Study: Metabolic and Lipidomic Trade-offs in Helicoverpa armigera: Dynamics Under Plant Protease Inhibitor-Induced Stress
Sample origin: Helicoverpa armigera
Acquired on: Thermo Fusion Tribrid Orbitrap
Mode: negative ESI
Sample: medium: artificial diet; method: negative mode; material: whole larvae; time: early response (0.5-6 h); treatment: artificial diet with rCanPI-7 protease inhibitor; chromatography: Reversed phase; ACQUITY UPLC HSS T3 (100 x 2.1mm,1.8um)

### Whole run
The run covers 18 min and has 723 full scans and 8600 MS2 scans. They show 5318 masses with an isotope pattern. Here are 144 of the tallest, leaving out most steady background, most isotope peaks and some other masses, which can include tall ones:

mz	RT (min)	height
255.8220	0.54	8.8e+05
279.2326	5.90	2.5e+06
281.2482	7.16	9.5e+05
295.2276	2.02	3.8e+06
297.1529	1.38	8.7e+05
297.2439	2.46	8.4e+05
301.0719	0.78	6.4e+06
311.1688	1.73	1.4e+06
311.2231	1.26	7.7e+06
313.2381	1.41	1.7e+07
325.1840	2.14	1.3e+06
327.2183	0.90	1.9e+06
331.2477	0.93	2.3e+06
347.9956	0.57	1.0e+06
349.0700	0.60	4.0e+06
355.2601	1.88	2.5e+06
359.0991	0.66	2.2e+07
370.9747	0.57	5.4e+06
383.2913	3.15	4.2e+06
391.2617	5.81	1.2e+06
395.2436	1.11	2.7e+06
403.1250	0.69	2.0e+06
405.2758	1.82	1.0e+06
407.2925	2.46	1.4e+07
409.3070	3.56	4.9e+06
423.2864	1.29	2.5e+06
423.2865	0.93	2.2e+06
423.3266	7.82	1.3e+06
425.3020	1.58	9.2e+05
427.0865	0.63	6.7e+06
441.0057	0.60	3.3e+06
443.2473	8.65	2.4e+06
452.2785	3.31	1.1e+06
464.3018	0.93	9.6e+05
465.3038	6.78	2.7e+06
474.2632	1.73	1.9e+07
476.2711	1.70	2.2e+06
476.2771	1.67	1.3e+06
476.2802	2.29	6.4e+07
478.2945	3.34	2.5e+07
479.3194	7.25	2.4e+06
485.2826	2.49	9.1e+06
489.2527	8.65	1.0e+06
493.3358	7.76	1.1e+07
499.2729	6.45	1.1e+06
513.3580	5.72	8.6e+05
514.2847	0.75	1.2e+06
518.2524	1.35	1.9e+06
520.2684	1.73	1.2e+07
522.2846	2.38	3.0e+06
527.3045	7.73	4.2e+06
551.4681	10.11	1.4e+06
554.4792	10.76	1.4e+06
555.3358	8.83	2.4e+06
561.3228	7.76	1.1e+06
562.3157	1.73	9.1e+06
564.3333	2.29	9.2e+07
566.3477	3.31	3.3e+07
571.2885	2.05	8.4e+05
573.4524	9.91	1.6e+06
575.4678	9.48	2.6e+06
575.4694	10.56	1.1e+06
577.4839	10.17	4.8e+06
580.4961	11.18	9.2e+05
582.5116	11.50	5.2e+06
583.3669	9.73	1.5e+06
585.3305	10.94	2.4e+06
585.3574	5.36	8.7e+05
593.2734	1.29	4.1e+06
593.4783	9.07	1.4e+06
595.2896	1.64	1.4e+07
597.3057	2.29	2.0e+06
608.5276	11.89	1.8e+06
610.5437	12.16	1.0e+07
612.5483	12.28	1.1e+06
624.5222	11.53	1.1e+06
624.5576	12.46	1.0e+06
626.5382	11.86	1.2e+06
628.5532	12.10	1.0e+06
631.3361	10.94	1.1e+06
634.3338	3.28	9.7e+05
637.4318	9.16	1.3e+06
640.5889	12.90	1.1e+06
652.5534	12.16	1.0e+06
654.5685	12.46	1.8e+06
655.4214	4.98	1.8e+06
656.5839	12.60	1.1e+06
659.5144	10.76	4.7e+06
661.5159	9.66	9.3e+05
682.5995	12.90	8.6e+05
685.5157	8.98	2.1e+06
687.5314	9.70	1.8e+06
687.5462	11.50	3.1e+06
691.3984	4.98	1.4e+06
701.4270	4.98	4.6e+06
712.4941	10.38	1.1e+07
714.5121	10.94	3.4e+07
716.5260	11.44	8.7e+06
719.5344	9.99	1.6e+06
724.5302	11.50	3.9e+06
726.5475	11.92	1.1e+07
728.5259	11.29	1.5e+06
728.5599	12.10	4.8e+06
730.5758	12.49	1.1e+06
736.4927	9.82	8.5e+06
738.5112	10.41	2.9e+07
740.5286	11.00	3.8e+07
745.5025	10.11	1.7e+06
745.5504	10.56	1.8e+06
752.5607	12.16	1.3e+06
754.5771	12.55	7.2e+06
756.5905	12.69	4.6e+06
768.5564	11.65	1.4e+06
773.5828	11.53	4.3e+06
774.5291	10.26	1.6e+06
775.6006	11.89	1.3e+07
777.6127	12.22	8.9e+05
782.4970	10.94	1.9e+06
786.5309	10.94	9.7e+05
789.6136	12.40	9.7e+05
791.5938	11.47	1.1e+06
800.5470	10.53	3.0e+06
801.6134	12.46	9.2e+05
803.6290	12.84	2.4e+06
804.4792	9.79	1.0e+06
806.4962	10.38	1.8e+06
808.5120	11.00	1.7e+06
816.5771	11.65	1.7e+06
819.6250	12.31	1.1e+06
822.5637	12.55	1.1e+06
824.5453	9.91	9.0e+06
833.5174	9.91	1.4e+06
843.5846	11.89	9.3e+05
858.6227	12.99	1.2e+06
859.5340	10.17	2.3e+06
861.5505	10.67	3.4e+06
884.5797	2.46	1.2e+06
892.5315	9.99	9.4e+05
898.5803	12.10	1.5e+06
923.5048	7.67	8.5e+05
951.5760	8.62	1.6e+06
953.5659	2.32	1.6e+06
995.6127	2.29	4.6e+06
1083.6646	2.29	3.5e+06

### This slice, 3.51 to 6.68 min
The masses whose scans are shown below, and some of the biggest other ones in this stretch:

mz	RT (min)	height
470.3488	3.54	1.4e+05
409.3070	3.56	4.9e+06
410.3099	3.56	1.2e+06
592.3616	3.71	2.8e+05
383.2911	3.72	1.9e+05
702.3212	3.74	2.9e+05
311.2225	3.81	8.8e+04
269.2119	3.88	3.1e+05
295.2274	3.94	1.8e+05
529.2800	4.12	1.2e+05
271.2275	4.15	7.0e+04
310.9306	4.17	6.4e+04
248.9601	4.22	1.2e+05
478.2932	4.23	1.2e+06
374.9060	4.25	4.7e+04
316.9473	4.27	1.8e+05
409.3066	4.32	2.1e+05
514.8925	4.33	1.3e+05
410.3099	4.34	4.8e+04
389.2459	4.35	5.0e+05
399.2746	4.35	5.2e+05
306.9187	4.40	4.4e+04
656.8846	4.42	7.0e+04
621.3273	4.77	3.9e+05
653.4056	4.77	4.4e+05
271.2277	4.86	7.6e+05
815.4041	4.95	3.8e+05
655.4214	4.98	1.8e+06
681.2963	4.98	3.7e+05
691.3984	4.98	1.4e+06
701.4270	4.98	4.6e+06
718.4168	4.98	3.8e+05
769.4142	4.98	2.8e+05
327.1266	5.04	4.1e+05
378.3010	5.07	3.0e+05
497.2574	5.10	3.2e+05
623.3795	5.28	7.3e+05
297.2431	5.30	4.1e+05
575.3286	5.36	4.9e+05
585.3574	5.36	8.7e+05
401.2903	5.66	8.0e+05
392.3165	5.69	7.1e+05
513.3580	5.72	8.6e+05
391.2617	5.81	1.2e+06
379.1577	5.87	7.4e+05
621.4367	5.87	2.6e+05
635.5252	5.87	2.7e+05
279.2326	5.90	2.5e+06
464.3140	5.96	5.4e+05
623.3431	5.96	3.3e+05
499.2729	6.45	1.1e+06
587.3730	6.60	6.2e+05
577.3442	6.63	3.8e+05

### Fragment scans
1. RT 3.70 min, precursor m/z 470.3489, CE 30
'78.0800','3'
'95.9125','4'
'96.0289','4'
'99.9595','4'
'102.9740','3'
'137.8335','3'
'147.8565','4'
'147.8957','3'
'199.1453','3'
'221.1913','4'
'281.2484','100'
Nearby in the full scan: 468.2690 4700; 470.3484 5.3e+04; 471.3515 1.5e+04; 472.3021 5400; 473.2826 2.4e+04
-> Ion formula probably C26H48NO6-. Estimated probability 0.85.
Annotated peaks:
  281.2484 = C18H33O2-

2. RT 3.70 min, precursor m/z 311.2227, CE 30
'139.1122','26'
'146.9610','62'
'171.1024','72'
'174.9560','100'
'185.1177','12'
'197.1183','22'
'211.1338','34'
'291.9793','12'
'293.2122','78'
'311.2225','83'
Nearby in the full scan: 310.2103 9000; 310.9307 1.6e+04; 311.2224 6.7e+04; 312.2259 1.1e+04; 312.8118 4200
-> Ion formula probably C18H31O4-. May be an in-source fragment. Estimated probability 0.67.
Annotated peaks:
  139.1122 = C9H15O-
  171.1024 = C9H15O3-
  185.1177 = C10H17O3-
  197.1183 = C11H17O3-
  211.1338 = C12H19O3-
  293.2122 = C18H29O3- (H2O lost)
  311.2225 = precursor

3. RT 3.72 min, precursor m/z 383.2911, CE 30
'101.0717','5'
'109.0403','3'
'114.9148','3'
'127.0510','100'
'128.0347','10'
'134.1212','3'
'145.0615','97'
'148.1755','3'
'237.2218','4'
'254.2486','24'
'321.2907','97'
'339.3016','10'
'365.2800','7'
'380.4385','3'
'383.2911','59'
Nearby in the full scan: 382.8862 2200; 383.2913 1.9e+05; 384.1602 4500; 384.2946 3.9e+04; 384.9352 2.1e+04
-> Likely Gln-C16:0, CCCCCCCCCCCCCCCC(=O)NC(CCC(N)=O)C(=O)O or a close isomer (C21H40N2O4, [M-H]-). Estimated probability 0.86.
Annotated peaks:
  101.0717 = C4H9N2O-
  127.0510 = C5H7N2O2-
  128.0347 = C5H6NO3-
  145.0615 = C5H9N2O3-
  237.2218 = C16H29O-
  254.2486 = C16H32NO-
  321.2907 = C20H37N2O- (CH2O3 lost)
  339.3016 = C20H39N2O2- (CO2 lost)
  365.2800 = C21H37N2O3- (H2O lost)
  383.2911 = precursor

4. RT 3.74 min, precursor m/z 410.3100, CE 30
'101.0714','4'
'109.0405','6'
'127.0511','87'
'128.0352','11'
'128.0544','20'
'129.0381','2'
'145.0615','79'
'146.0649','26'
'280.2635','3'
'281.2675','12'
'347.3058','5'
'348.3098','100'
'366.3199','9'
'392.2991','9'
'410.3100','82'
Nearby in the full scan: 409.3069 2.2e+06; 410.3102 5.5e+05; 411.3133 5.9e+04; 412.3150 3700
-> Composition C23H41N2O4-; not identified further. What was isolated is the M+1 isotope of that ion. Estimated probability 0.97.

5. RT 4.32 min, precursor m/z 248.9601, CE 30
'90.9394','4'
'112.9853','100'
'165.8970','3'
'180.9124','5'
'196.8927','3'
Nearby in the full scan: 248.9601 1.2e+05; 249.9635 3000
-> Likely inorganic or metal-containing ion. Estimated probability 0.65.

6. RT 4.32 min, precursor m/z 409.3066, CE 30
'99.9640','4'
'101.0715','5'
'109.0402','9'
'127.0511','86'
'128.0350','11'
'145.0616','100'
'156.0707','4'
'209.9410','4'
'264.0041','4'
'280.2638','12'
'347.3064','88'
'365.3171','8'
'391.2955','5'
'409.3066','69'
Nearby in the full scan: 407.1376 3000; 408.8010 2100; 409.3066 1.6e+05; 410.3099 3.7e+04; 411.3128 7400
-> A weak lead: FA 18:1 amide of glutamine, C23H42N2O4, [M-H]-. Estimated probability 0.61.
Annotated peaks:
  101.0715 = C4H9N2O-
  109.0402 = C5H5N2O-
  127.0511 = C5H7N2O2-
  128.0350 = C5H6NO3-
  145.0616 = C5H9N2O3-
  280.2638 = C18H34NO-
  347.3064 = C22H39N2O- (CH2O3 lost)
  365.3171 = C22H41N2O2- (CO2 lost)
  391.2955 = C23H39N2O3- (H2O lost)
  409.3066 = precursor

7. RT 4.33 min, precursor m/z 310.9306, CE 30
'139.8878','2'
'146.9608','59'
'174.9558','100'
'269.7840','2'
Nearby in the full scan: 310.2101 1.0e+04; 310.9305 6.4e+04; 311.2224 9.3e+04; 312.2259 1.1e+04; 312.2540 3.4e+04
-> Likely inorganic or metal-containing ion. Estimated probability 0.65. The spectrum may be mixed.

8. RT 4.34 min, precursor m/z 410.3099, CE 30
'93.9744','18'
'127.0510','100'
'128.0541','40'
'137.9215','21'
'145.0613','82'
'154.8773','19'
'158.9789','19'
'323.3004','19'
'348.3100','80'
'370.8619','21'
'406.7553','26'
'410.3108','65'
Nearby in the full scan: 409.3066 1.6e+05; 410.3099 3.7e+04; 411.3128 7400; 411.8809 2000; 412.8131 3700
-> Composition C23H41N2O4-; not identified further. What was isolated is the M+1 isotope of that ion.

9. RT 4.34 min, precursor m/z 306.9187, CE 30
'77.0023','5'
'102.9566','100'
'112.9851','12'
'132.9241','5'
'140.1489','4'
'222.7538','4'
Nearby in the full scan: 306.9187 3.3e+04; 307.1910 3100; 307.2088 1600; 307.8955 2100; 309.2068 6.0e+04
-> Likely inorganic or metal-containing ion. Estimated probability 0.65.

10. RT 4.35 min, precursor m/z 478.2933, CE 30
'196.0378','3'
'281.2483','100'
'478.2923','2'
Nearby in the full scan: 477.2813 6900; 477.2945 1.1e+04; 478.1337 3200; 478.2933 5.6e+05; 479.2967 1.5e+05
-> A weak lead: LPE 18:1, C23H46NO7P, [M-H]-. Estimated probability 0.56.
Annotated peaks:
  281.2483 = C18H33O2-
  478.2923 = precursor

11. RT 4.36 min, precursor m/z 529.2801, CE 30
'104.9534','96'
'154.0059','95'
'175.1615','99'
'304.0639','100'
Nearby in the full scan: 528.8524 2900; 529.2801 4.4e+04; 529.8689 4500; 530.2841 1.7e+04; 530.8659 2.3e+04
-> Ion formula probably C30H41O8-. This scan alone may not settle the call. Some main peaks are unassigned, so the spectrum may be mixed.

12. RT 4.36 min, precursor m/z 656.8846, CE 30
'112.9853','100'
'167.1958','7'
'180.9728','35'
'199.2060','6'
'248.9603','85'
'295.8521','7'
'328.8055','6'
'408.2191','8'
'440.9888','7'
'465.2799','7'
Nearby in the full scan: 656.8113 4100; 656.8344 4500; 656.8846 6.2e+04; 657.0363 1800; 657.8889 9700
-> Likely inorganic or metal-containing ion. Estimated probability 0.80.

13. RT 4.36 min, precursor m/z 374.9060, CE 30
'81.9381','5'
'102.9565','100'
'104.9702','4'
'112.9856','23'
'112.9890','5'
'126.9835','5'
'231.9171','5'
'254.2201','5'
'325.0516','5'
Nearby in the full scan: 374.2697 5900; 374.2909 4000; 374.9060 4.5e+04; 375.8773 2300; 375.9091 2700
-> Probably not a sample metabolite as such: salt cluster ion, C5H5O10ClNa5-. Estimated probability 0.85.

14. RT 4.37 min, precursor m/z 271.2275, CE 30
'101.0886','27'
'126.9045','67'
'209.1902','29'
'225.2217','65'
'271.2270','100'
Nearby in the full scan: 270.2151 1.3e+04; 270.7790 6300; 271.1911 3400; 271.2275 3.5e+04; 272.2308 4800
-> Composition C16H31O3-; not identified further. Estimated probability 0.98.
Annotated peaks:
  209.1902 = C14H25O- (C2H6O2 lost)
  225.2217 = C15H29O- (CH2O2 lost)
  271.2270 = precursor

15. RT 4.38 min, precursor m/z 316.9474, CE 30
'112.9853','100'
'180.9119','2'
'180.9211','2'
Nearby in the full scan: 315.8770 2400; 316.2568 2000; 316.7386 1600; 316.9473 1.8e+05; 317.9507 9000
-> Likely inorganic or metal-containing ion. This scan alone may not settle the call. Estimated probability 0.78.

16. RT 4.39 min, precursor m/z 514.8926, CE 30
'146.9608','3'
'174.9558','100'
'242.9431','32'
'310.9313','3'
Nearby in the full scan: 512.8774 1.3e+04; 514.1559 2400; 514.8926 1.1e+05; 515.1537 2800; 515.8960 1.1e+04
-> Likely inorganic or metal-containing ion. Estimated probability 0.80.

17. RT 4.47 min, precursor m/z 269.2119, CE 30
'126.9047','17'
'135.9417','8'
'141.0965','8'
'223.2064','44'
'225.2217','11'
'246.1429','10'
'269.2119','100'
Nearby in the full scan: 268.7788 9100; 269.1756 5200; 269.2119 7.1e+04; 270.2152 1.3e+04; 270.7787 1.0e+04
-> Composition C16H29O3-; not identified further. Estimated probability 0.97.
Annotated peaks:
  223.2064 = C15H27O- (CH2O2 lost)
  225.2217 = C15H29O- (CO2 lost)
  269.2119 = precursor

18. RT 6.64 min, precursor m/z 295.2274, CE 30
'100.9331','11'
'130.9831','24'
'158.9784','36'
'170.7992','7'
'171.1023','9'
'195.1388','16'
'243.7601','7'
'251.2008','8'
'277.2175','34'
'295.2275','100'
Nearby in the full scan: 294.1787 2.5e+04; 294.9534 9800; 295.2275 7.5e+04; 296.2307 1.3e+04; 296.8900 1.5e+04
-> Composition C18H31O3-; not identified further.

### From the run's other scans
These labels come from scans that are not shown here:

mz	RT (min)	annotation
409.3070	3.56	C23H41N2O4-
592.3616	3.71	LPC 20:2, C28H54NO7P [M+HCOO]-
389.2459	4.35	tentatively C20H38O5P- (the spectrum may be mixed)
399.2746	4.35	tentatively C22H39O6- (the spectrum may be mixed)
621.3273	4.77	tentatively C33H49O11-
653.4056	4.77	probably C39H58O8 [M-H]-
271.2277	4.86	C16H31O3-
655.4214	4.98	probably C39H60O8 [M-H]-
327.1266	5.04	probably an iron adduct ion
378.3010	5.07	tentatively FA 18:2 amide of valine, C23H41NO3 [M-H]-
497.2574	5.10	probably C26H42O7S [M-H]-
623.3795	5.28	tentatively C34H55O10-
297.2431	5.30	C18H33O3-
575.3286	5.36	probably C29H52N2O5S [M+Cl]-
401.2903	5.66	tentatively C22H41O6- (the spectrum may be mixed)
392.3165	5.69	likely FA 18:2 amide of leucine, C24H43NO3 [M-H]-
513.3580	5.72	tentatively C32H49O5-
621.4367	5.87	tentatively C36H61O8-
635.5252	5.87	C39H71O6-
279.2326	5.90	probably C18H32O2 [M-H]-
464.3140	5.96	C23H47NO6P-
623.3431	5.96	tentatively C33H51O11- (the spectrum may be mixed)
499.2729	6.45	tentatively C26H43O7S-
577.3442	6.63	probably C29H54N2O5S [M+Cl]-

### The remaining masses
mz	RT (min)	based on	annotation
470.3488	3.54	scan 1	tentatively C26H48NO6-
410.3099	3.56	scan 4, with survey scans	probably an isotope peak of 409.3070
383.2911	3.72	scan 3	likely Gln-C16:0 or an isomer, C21H40N2O4 [M-H]-
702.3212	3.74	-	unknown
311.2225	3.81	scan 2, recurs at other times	tentatively C18H31O4- (perhaps background, or a peak's tail)
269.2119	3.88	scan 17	C16H29O3-
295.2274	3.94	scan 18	probably C18H31O3-
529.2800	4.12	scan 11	tentatively C30H41O8- (the spectrum may be mixed)
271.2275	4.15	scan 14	C16H31O3-
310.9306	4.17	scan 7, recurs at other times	probably an inorganic or metal-containing ion (perhaps background, or a peak's tail)
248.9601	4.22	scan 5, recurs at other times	probably an inorganic or metal-containing ion (perhaps background, or a peak's tail)
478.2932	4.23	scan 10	tentatively LPE 18:1, C23H46NO7P [M-H]-
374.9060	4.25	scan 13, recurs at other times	probably a salt cluster ion (perhaps background, or a peak's tail)
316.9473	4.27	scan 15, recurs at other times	probably an inorganic or metal-containing ion (perhaps background, or a peak's tail)
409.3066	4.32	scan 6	tentatively FA 18:1 amide of glutamine, C23H42N2O4 [M-H]-
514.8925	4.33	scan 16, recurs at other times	probably an inorganic or metal-containing ion (perhaps background, or a peak's tail)
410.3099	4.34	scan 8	perhaps an isotope peak of C23H41N2O4-
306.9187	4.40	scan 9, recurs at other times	probably an inorganic or metal-containing ion (perhaps background, or a peak's tail)
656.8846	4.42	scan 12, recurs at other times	probably an inorganic or metal-containing ion (perhaps background, or a peak's tail)
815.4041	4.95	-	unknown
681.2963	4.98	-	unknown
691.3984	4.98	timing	probably [M+Cl]- of the molecule that gives 655.4214 (C39H60O8)
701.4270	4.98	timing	probably [M+HCOO]- of the molecule that gives 655.4214 (C39H60O8)
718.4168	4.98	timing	probably [M+NO3]- of the molecule that gives 655.4214 (C39H60O8)
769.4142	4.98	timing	probably [M+CF3COO]- of the molecule that gives 655.4214 (C39H60O8)
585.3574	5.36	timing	probably [M+HCOO]- of the molecule that gives 575.3286 (C29H52N2O5S)
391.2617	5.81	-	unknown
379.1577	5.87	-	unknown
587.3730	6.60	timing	probably [M+HCOO]- of the molecule that gives 577.3442 (C29H54N2O5S)

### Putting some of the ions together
- At 4.98 min, 5 masses probably come from one molecule, C39H60O8: 655.4214 [M-H]-, 701.4270 [M+HCOO]-, 691.3984 [M+Cl]-, 718.4168 [M+NO3]- and 769.4142 [M+CF3COO]-.
- At 5.36 min, 2 masses probably come from one molecule, C29H52N2O5S: 575.3286 [M+Cl]- and 585.3574 [M+HCOO]-.
- At 6.63 min, 2 masses probably come from one molecule, C29H54N2O5S: 577.3442 [M+Cl]- and 587.3730 [M+HCOO]-.